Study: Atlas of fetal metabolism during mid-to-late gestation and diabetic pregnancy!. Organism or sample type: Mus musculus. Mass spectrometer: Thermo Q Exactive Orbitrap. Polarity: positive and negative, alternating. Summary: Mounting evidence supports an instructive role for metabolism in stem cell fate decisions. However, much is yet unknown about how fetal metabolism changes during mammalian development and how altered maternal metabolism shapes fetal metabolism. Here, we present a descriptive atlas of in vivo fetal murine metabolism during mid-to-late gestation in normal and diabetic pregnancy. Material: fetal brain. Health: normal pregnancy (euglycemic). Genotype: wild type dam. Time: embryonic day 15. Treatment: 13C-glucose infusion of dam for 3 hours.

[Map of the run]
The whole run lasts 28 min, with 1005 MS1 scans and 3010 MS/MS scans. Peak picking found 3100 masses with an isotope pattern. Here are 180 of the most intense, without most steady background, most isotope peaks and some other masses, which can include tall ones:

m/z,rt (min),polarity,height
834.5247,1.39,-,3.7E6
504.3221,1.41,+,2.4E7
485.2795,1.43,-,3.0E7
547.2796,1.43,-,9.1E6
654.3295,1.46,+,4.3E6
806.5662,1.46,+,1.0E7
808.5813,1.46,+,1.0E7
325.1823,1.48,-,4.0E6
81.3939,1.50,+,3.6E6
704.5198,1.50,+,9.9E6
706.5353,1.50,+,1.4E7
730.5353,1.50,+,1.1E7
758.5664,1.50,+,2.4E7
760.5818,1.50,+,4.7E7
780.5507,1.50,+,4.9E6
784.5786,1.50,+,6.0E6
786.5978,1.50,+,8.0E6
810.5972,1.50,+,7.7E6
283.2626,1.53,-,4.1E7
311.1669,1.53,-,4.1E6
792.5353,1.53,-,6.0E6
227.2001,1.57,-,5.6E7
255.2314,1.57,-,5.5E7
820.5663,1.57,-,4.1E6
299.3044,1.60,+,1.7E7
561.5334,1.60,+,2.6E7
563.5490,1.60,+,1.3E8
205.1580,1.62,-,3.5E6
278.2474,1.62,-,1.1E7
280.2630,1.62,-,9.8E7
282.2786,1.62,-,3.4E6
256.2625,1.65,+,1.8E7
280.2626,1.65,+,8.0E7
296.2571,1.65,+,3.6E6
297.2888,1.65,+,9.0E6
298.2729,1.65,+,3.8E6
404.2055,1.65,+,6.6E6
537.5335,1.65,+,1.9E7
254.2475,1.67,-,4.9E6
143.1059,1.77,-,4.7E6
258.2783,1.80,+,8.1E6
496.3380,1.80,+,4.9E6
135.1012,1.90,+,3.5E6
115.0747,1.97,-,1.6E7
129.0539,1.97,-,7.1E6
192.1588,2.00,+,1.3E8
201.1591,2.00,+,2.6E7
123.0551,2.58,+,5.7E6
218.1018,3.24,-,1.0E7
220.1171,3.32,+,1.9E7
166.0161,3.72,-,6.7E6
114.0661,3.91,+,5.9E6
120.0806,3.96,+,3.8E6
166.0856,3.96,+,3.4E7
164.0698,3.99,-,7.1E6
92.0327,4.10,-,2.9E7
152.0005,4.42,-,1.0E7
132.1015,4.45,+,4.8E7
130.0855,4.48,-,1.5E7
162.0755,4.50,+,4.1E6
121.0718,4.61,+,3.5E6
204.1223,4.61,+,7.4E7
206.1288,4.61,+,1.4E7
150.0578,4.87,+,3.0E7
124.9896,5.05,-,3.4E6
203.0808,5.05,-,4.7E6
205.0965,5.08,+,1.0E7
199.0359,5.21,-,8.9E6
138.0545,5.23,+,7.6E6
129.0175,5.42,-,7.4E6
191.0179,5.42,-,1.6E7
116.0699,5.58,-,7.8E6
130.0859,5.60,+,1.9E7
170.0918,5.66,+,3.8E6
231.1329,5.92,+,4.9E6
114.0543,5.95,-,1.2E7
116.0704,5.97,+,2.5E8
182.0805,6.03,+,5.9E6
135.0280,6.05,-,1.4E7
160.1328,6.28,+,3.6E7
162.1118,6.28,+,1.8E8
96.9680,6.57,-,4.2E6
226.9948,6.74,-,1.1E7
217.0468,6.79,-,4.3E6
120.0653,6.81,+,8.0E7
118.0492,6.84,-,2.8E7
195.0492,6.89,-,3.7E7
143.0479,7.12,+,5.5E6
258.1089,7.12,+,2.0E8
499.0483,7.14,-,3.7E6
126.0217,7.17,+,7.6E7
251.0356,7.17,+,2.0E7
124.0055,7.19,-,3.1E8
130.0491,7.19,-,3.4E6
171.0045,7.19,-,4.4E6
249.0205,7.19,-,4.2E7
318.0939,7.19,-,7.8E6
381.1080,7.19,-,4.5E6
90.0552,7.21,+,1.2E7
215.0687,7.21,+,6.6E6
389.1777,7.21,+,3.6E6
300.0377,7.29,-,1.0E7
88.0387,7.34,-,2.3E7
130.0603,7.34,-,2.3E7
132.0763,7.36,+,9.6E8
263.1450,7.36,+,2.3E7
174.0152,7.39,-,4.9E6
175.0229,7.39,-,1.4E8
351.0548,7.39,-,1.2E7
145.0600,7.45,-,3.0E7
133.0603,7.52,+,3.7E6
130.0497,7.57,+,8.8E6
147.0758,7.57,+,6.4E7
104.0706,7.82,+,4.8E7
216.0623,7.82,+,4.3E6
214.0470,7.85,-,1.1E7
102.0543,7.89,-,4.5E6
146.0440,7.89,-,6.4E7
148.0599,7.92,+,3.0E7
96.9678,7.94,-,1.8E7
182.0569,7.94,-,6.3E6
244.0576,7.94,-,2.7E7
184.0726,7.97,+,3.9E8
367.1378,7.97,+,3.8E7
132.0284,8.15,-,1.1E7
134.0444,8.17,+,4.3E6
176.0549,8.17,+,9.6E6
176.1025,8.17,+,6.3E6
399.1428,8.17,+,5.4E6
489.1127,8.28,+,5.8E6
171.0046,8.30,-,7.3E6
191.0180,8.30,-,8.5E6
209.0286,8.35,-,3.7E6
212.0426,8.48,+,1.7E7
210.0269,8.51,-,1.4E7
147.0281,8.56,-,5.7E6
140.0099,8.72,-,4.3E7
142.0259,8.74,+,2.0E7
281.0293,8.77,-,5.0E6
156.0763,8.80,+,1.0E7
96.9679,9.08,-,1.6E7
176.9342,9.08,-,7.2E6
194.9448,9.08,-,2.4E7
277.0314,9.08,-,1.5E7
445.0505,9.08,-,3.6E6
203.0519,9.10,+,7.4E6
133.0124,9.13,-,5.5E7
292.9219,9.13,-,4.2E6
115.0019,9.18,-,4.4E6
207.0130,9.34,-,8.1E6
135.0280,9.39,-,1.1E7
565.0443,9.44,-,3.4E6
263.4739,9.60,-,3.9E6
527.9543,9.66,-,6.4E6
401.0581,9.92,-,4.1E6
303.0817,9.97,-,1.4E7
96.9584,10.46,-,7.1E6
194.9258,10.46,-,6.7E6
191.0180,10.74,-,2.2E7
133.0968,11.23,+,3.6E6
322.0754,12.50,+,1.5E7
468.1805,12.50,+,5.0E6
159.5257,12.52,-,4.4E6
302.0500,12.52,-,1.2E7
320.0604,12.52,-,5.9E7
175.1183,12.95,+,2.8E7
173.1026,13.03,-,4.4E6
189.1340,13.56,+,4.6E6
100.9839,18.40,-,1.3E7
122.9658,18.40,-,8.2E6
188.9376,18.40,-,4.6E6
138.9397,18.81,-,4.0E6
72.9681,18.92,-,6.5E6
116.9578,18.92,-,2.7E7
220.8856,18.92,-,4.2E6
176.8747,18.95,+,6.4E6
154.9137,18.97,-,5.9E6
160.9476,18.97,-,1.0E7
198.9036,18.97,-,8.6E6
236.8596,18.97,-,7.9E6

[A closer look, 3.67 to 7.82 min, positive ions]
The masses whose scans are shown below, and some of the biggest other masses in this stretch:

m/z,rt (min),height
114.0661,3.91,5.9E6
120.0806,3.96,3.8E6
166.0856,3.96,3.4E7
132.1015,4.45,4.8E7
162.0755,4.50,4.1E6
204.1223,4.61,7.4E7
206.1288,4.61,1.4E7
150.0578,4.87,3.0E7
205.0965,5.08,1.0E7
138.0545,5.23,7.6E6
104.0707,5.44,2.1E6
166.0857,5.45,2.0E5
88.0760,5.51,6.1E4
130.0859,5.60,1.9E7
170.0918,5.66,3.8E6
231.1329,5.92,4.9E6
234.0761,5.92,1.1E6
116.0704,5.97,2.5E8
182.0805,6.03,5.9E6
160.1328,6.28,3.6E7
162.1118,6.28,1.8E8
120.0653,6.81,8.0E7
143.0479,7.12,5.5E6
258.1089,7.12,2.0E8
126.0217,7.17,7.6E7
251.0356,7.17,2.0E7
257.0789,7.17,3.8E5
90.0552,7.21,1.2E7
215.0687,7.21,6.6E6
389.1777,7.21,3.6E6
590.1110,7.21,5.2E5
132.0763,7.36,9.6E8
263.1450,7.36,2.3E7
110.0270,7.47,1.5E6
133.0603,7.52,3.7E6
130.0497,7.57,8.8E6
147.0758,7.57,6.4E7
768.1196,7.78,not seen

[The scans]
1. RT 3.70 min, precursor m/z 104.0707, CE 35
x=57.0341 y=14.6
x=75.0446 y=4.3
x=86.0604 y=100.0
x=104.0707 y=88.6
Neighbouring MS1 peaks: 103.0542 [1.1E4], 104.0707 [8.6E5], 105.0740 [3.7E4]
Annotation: [M+H]+ of C4H9NO2; a weak lead is 3-aminoisobutanoic acid, CC(CN)C(=O)O or something close to it. (p = 0.70).
Structure candidates for C4H9NO2 [M+H]+, most likely first:
3-aminoisobutanoic acid, CC(CN)C(=O)O: 0.40
other: 0.60
Peaks:
57.0341 C3H5O+
75.0446 C3H7O2+
86.0604 C4H8NO+
104.0707 precursor

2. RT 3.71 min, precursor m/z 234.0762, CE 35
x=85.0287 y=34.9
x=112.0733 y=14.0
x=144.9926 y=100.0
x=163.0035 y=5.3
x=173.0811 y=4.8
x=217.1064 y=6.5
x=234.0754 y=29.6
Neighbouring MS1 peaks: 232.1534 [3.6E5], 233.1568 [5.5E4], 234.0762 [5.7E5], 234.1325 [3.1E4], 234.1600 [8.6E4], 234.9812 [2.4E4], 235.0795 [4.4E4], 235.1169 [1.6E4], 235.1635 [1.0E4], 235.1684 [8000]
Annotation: Tentatively C[N+](C)(CCO)CCCS(=O)(=O)[O-] (C7H17NO4S, [M+Na]+). (p = 0.57). Class: Organic sulfonic acids and derivatives.
Structure candidates for C7H17NO4S [M+Na]+, most likely first:
C[N+](C)(CCO)CCCS(=O)(=O)[O-]: 0.57
other: 0.43
Peaks:
85.0287 C4H5O2+
112.0733 C4H11NNaO+
144.9926 C3H6NaO3S+
163.0035 C3H8NaO4S+
234.0754 precursor

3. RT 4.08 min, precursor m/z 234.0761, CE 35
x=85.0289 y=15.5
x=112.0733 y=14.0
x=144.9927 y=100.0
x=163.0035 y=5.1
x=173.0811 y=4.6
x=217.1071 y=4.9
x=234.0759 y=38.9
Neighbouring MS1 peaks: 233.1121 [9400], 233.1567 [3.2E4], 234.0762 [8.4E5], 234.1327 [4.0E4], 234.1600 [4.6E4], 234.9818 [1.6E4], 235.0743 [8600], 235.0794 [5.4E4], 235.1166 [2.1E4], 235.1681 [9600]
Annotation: Tentatively C[N+](C)(CCO)CCCS(=O)(=O)[O-] (C7H17NO4S, [M+Na]+). (p = 0.57).
Structure candidates for C7H17NO4S [M+Na]+, most likely first:
C[N+](C)(CCO)CCCS(=O)(=O)[O-]: 0.57
other: 0.43
Peaks:
85.0289 C4H5O2+
112.0733 C4H11NNaO+
144.9927 C3H6NaO3S+
163.0035 C3H8NaO4S+
234.0759 precursor

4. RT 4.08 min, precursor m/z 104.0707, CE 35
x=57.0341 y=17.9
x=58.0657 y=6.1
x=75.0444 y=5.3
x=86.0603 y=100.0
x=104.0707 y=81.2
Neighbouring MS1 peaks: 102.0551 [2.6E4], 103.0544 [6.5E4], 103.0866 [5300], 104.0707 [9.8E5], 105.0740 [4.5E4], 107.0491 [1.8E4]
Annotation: [M+H]+ of C4H9NO2; a weak lead is 3-aminoisobutanoic acid, CC(CN)C(=O)O or something close to it. (p = 0.70).
Structure candidates for C4H9NO2 [M+H]+, most likely first:
3-aminoisobutanoic acid, CC(CN)C(=O)O: 0.40
other: 0.60
Peaks:
57.0341 C3H5O+
58.0657 C3H8N+
75.0444 C3H7O2+
86.0603 C4H8NO+
104.0707 precursor

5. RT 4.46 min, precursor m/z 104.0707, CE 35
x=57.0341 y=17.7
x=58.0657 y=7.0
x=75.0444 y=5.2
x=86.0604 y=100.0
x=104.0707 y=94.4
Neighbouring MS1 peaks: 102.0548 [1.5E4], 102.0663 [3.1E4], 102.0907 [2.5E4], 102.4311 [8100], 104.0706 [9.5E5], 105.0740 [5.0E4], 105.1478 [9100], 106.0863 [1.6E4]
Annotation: [M+H]+ of C4H9NO2; a weak lead is 3-aminoisobutanoic acid, CC(CN)C(=O)O or something close to it. (p = 0.70).
Structure candidates for C4H9NO2 [M+H]+, most likely first:
3-aminoisobutanoic acid, CC(CN)C(=O)O: 0.40
other: 0.60
Peaks:
57.0341 C3H5O+
58.0657 C3H8N+
75.0444 C3H7O2+
86.0604 C4H8NO+
104.0707 precursor

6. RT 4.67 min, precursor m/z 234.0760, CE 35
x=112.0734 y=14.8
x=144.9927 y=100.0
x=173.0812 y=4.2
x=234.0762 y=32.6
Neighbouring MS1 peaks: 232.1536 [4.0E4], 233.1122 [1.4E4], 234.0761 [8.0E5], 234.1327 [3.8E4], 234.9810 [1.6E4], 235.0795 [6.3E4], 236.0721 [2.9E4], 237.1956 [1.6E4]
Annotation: Tentatively C[N+](C)(CCO)CCCS(=O)(=O)[O-] (C7H17NO4S, [M+Na]+). (p = 0.58). Class: Organic sulfonic acids and derivatives.
Structure candidates for C7H17NO4S [M+Na]+, most likely first:
C[N+](C)(CCO)CCCS(=O)(=O)[O-]: 0.58
other: 0.42
Peaks:
112.0734 C4H11NNaO+
144.9927 C3H6NaO3S+
234.0762 precursor

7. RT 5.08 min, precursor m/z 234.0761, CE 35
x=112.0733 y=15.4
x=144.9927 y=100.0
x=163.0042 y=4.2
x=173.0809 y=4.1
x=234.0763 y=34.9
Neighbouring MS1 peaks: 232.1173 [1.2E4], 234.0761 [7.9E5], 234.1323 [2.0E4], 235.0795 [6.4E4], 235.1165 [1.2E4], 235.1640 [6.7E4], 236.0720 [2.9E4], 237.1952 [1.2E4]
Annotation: Likely formula C7H17NO4S ([M+Na]+, ion C7H17NNaO4S+). (p = 0.86). Class: Organic sulfonic acids and derivatives.
Structure candidates for C7H17NO4S [M+Na]+, most likely first:
C[N+](C)(CCO)CCCS(=O)(=O)[O-]: 0.32
other: 0.68
Peaks:
112.0733 C4H11NNaO+
144.9927 C3H6NaO3S+
163.0042 C3H8NaO4S+
234.0763 precursor

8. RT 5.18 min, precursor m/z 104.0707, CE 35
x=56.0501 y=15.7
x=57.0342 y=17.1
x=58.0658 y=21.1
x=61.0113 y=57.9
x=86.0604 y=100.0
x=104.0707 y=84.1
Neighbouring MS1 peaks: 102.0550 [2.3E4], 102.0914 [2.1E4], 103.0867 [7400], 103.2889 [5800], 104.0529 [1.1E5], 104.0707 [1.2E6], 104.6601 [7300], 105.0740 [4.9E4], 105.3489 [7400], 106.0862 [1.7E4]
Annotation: Tentatively 3-aminoisobutanoic acid, CC(CN)C(=O)O (C4H9NO2, [M+H]+). (p = 0.61).
Structure candidates for C4H9NO2 [M+H]+, most likely first:
3-aminoisobutanoic acid, CC(CN)C(=O)O: 0.61
other: 0.39
Peaks:
56.0501 C3H6N+
57.0342 C3H5O+
58.0658 C3H8N+
86.0604 C4H8NO+
104.0707 precursor

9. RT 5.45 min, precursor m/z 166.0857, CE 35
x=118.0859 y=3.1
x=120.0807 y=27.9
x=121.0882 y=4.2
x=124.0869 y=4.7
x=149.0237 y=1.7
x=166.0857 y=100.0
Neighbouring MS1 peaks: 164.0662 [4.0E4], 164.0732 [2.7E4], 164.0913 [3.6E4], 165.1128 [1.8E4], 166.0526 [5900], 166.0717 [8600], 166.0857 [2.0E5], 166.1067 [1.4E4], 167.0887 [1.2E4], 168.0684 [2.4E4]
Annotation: Likely formula C9H11NO2 ([M+H]+, ion C9H12NO2+). This scan alone may not settle the call. (p = 0.79).
Structure candidates for C9H11NO2 [M+H]+, most likely first:
Phenylalanine, NC(Cc1ccccc1)C(=O)O: 0.16
other: 0.84
Peaks:
120.0807 C8H10N+
166.0857 precursor

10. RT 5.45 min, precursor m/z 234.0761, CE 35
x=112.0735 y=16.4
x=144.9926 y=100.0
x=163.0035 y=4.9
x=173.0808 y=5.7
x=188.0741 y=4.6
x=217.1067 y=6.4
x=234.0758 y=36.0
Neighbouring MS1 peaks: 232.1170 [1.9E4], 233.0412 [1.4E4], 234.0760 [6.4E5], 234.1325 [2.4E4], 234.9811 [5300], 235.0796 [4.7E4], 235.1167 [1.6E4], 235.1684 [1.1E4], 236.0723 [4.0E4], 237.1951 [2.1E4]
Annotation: Tentatively C[N+](C)(CCO)CCCS(=O)(=O)[O-] (C7H17NO4S, [M+Na]+). (p = 0.58).
Structure candidates for C7H17NO4S [M+Na]+, most likely first:
C[N+](C)(CCO)CCCS(=O)(=O)[O-]: 0.58
other: 0.42
Peaks:
112.0735 C4H11NNaO+
144.9926 C3H6NaO3S+
163.0035 C3H8NaO4S+
234.0758 precursor

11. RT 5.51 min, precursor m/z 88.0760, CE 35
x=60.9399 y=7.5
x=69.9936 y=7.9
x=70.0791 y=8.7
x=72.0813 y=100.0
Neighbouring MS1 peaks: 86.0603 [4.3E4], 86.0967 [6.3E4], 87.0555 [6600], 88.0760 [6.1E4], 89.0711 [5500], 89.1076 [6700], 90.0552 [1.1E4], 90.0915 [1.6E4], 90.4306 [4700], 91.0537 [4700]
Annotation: Composition C4H10NO+; not identified further. This scan alone may not settle the call.

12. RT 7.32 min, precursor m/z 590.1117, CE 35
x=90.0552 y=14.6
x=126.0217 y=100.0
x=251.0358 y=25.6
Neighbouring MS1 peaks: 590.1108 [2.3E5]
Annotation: By mass alone: 90.0552 C3H8NO2+. Formula candidates: C18H30N3O15P2+ 0.28; C23H28NO15S+ 0.17.

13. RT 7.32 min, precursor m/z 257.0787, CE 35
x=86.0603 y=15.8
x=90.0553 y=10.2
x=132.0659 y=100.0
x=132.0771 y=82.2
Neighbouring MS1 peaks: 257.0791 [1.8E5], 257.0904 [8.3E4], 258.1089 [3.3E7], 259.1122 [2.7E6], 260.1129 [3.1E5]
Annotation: By mass alone: 132.0659 C5H10NO3+, 90.0553 C3H8NO2+, 86.0603 C4H8NO+. Formula candidates: C7H17N2O6S+ 0.12.

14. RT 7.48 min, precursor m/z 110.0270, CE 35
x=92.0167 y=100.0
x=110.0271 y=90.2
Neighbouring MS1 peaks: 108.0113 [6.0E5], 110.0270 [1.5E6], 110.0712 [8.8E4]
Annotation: Likely Hypotaurine, NCCS(=O)O (C2H7NO2S, [M+H]+). (p = 0.77).
Structure candidates for C2H7NO2S [M+H]+, most likely first:
Hypotaurine, NCCS(=O)O: 0.77
other: 0.23
Peaks:
92.0167 C2H6NOS+
110.0271 precursor

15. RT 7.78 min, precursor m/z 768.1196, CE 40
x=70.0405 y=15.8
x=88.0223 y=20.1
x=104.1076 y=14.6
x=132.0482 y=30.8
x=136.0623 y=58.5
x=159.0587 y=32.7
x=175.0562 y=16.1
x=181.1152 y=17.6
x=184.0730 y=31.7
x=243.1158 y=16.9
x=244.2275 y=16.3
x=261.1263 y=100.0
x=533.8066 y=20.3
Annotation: Likely Coenzyme a, CC(C)(COP(=O)(O)OP(=O)(O)OCC1OC(n2cnc3c(N)ncnc32)C(O)C1OP(=O)(O)O)C(O)C(=O)NCCC(=O)NCCS (C21H36N7O16P3S, [M+H]+). (p = 0.88).
Structure candidates for C21H36N7O16P3S [M+H]+, most likely first:
Coenzyme a, CC(C)(COP(=O)(O)OP(=O)(O)OCC1OC(n2cnc3c(N)ncnc32)C(O)C1OP(=O)(O)O)C(O)C(=O)NCCC(=O)NCCS: 0.88
other: 0.12
Peaks:
88.0223 C3H6NS+
104.1076 C5H14NO+
132.0482 C5H10NOS+ (*CCC(=O)NCCS)
159.0587 C6H11N2OS+
244.2275 C14H30NO2+

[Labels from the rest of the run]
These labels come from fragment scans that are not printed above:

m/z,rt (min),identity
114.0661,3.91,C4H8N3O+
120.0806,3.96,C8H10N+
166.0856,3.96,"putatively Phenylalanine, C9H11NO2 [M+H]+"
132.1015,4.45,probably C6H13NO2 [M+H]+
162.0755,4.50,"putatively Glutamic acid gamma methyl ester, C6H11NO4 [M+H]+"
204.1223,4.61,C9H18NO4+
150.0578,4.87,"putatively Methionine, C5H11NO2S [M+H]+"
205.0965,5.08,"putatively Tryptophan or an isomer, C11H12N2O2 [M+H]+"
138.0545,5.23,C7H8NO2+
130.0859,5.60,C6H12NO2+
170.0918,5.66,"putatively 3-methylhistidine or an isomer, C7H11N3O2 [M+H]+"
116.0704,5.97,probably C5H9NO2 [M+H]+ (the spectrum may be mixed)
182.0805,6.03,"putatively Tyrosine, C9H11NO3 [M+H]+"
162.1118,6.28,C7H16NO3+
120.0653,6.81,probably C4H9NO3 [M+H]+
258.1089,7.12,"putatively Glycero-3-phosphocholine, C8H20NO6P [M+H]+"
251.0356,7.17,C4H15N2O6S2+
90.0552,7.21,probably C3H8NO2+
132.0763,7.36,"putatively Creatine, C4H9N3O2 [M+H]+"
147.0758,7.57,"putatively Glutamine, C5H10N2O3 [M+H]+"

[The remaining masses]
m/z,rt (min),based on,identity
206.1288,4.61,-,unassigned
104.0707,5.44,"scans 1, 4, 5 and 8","tentatively 3-aminoisobutanoic acid or an isomer, C4H9NO2 [M+H]+"
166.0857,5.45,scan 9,probably C9H11NO2 [M+H]+
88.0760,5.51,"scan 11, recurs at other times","probably C4H10NO+ (perhaps background, or a peak's tail)"
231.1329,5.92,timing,probably [2M+H]+ of the molecule that gives 116.0704 (C5H9NO2)
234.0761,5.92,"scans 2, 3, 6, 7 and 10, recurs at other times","tentatively C[N+](C)(CCO)CCCS(=O)(=O)[O-], C7H17NO4S [M+Na]+, usually a lab contaminant (perhaps background, or a peak's tail)"
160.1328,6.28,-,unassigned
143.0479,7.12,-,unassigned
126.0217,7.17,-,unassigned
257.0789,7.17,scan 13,unassigned
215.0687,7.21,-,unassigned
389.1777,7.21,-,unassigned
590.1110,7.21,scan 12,unassigned
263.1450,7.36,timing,probably [2M+H]+ of the molecule that gives 132.0763 (putatively Creatine)
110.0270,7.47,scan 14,"likely Hypotaurine, C2H7NO2S [M+H]+"
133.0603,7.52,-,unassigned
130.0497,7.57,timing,probably [M+H-NH3]+ of the molecule that gives 147.0758 (putatively Glutamine)
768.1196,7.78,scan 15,"likely Coenzyme a, C21H36N7O16P3S [M+H]+ (not in the survey scan, so doubtful)"

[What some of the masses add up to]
- At 5.97 min, 2 masses probably come from one molecule, C5H9NO2: 116.0704 [M+H]+ and 231.1329 [2M+H]+.
- At 7.36 min, 2 masses probably come from one molecule, putatively Creatine (C4H9N3O2): 132.0763 [M+H]+ and 263.1450 [2M+H]+.
- At 7.57 min, 2 masses probably come from one molecule, putatively Glutamine (C5H10N2O3): 147.0758 [M+H]+ and 130.0497 [M+H-NH3]+.